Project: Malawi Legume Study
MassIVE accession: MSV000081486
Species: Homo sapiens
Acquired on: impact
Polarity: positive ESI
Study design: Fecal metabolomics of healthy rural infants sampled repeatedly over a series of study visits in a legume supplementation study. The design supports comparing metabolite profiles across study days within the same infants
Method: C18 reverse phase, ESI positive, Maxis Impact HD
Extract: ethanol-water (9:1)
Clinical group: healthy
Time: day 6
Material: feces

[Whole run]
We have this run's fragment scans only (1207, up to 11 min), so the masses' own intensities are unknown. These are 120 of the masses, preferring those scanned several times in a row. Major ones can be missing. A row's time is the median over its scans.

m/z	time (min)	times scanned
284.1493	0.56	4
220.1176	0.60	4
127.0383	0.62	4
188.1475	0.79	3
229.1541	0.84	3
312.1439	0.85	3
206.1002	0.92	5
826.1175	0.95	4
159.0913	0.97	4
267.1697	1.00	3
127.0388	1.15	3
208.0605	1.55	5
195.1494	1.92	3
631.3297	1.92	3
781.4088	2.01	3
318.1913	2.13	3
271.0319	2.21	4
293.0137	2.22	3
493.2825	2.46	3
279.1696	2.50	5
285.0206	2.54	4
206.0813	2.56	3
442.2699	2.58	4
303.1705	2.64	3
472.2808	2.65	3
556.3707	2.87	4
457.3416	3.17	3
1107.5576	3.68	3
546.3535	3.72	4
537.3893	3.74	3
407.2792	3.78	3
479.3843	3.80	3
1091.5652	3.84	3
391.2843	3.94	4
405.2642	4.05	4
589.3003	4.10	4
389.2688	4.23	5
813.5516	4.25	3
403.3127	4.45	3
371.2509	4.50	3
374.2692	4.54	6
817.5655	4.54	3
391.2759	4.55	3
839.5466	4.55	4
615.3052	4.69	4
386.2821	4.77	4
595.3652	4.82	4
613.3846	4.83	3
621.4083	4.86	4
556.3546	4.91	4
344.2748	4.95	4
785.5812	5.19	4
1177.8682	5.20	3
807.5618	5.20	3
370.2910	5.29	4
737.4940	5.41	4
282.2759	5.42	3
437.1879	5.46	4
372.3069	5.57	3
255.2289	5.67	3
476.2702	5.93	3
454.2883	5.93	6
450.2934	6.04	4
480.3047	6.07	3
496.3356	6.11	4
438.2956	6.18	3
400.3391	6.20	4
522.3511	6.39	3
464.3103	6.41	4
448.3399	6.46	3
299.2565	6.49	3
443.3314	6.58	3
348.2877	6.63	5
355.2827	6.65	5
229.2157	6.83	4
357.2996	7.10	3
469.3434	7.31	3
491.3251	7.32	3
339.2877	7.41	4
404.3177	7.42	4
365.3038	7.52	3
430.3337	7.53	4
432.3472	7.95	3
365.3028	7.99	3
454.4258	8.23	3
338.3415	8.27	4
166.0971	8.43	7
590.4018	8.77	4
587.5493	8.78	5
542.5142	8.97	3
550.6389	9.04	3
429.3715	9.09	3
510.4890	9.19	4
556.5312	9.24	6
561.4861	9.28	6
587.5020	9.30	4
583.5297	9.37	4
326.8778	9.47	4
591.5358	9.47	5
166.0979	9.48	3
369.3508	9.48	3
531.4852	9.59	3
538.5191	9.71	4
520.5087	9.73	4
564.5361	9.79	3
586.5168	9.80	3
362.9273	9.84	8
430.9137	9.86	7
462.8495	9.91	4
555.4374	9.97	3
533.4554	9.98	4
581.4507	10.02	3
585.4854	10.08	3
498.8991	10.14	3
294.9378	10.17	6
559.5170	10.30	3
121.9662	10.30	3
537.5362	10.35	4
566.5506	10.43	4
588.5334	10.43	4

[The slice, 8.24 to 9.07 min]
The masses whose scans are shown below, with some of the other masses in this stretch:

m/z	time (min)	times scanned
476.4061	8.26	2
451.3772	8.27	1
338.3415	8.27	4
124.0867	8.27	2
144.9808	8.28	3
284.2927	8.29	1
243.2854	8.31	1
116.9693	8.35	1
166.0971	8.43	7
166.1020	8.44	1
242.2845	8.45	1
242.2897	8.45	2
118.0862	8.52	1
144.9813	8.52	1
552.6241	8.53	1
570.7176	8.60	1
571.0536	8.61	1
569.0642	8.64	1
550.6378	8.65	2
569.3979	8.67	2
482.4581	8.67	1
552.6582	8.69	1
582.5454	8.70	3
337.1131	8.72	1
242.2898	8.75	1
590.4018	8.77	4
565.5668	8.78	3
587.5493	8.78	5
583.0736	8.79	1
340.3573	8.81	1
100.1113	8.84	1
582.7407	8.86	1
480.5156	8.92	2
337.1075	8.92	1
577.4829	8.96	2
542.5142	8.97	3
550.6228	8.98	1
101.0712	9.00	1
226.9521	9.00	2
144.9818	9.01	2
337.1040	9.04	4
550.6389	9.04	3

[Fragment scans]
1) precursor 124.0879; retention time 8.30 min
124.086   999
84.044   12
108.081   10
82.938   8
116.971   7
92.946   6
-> Tentative composition C6H10N3+. This scan alone may not settle the call.

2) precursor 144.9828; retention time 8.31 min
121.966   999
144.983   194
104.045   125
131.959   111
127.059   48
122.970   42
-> Composition C5H2N2NaS+; not identified further. Some main peaks are unassigned, so the spectrum may be mixed.

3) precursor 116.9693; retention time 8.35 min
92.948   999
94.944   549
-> Likely inorganic or metal-containing ion.

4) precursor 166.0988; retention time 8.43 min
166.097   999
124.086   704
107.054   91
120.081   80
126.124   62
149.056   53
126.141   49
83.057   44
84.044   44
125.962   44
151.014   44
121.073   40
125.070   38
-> Tentative composition C8H12N3O+. This scan alone may not settle the call.
Assigned peaks:
  84.044 C4H6NO+
  124.086 C6H10N3+
  125.070 C6H9N2O+
  166.097 precursor

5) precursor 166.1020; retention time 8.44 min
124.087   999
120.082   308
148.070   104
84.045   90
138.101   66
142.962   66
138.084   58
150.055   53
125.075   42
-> Not annotated.

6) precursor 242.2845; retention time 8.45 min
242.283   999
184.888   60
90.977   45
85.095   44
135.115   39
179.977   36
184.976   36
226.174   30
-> Composition C16H36N+; not identified further.

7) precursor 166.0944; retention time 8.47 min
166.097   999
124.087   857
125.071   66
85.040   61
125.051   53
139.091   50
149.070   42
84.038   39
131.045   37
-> Tentative formulas, best first: C6H13N3NaO+, score 0.26. Fragments with one fitting formula: 85.040 C3H5N2O+.

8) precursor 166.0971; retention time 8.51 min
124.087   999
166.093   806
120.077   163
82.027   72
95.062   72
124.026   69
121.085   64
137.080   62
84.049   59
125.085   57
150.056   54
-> Tentative formulas, best first: C8H12N3O+, score 0.12. Precursor loses C2H2O to 124.087. Fragments with one fitting formula: 95.062 C5H7N2+.

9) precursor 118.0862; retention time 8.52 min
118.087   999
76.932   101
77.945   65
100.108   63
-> Composition C5H12NO2+; not identified further.

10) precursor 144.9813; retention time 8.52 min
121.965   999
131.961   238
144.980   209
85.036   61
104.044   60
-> Likely inorganic or metal-containing ion.

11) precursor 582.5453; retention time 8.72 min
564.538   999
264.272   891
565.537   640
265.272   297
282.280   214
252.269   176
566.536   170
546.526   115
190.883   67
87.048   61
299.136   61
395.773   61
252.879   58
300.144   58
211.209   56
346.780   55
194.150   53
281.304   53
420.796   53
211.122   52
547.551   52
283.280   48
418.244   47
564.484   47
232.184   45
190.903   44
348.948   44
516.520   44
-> Composition C36H72NO4+; not identified further. This scan alone may not settle the call. Some main peaks are unassigned, so the spectrum may be mixed.

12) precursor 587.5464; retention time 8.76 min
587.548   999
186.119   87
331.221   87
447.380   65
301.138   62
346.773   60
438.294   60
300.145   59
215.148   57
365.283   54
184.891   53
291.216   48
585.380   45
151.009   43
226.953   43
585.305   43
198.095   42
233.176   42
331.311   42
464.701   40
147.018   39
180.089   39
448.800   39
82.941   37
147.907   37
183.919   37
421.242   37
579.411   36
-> Tentative composition C36H72N2NaO2+. Another ion of the same compound would help confirm this.

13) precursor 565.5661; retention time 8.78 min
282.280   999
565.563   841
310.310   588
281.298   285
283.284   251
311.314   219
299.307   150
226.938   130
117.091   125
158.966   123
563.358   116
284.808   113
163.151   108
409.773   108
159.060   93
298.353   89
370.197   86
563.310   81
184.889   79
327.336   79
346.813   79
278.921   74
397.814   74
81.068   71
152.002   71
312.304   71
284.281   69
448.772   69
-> Likely N-[2-(hexadecanoylamino)ethyl]octadecanamide, CCCCCCCCCCCCCCCCCC(=O)NCCNC(=O)CCCCCCCCCCCCCCC or a close isomer (C36H72N2O2, [M+H]+). This scan alone may not settle the call.
Assigned peaks:
  117.091 C6H13O2+
  282.280 C18H36NO+
  299.307 C18H39N2O+
  310.310 C20H40NO+
  327.336 C20H43N2O+
  565.563 precursor

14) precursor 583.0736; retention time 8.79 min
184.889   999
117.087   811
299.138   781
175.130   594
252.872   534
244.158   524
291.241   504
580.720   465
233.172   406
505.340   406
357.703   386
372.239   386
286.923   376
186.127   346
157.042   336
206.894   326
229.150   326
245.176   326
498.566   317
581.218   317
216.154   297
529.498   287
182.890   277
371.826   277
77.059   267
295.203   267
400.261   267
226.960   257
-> Likely inorganic or metal-containing ion. This scan alone may not settle the call.

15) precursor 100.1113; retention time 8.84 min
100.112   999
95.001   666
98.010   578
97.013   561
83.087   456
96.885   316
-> Tentative composition C6H14N+. This scan alone may not settle the call.

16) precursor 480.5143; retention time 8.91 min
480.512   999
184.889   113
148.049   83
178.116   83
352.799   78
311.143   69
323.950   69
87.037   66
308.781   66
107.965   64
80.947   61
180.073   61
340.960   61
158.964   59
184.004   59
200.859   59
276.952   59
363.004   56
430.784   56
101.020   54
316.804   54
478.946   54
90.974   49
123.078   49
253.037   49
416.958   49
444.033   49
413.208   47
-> Tentative composition C32H66NO+. This scan alone may not settle the call.

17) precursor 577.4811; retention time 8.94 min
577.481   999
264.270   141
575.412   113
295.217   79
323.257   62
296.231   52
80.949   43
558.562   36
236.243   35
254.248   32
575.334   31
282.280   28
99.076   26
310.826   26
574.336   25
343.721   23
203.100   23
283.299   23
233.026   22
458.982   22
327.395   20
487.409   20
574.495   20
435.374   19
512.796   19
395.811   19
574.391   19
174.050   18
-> Tentative composition C36H65O5+. This scan alone may not settle the call.

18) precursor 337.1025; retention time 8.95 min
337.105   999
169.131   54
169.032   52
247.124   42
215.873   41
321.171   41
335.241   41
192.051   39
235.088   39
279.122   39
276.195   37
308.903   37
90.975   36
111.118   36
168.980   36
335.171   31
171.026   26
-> Tentative composition C18H18NaO5+. This scan alone may not settle the call.

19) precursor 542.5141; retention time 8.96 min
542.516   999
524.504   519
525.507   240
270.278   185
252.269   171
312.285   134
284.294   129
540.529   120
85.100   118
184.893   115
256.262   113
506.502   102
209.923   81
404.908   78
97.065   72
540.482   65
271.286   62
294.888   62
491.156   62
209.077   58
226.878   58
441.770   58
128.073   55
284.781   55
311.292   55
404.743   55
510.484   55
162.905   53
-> Probably Cer 33:0;O3, C33H67NO4, as [M+H]+.

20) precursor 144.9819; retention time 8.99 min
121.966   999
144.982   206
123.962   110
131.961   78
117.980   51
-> Likely inorganic or metal-containing ion.

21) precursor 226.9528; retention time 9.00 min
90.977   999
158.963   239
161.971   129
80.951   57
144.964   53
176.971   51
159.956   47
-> Likely salt cluster ion.

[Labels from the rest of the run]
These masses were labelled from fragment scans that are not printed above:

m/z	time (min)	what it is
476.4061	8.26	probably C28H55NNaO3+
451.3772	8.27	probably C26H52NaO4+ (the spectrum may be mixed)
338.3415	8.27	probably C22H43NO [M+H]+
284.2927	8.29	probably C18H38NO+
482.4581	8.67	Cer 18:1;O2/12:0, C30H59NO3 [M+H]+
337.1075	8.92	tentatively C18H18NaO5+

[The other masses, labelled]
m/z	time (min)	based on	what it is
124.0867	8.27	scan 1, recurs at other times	tentatively C6H10N3+ (perhaps background, or a peak's tail)
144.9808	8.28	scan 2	probably C5H2N2NaS+ (the spectrum may be mixed)
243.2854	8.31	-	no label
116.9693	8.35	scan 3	probably an inorganic or metal-containing ion
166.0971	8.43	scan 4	tentatively C8H12N3O+
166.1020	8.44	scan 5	no label
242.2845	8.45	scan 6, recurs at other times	probably C16H36N+ (perhaps background, or a peak's tail)
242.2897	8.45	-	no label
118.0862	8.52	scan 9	probably C5H12NO2+
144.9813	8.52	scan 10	probably an inorganic or metal-containing ion
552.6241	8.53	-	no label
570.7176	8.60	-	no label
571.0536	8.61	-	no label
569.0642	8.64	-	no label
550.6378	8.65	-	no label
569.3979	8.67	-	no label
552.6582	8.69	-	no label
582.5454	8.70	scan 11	probably C36H72NO4+ (the spectrum may be mixed)
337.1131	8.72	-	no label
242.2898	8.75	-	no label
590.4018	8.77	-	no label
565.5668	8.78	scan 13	likely N-[2-(hexadecanoylamino)ethyl]octadecanamide or an isomer, C36H72N2O2 [M+H]+, usually a lab contaminant
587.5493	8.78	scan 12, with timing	probably [M+Na]+ of the molecule that gives 565.5668 (likely N-[2-(hexadecanoylamino)ethyl]octadecanamide or an isomer), usually a lab contaminant
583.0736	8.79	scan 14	probably an inorganic or metal-containing ion
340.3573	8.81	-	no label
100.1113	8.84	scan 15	tentatively C6H14N+
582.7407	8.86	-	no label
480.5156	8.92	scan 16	tentatively C32H66NO+
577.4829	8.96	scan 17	tentatively C36H65O5+
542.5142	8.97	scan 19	likely Cer 33:0;O3, C33H67NO4 [M+H]+
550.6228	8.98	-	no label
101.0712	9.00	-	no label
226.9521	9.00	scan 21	probably a salt cluster ion
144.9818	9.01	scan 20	probably an inorganic or metal-containing ion
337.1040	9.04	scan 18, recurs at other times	tentatively C18H18NaO5+ (perhaps background, or a peak's tail)
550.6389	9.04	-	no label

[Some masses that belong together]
- At 8.78 min, 2 masses probably come from one molecule, likely N-[2-(hexadecanoylamino)ethyl]octadecanamide or an isomer (C36H72N2O2), usually a lab contaminant: 565.5668 [M+H]+ and 587.5493 [M+Na]+.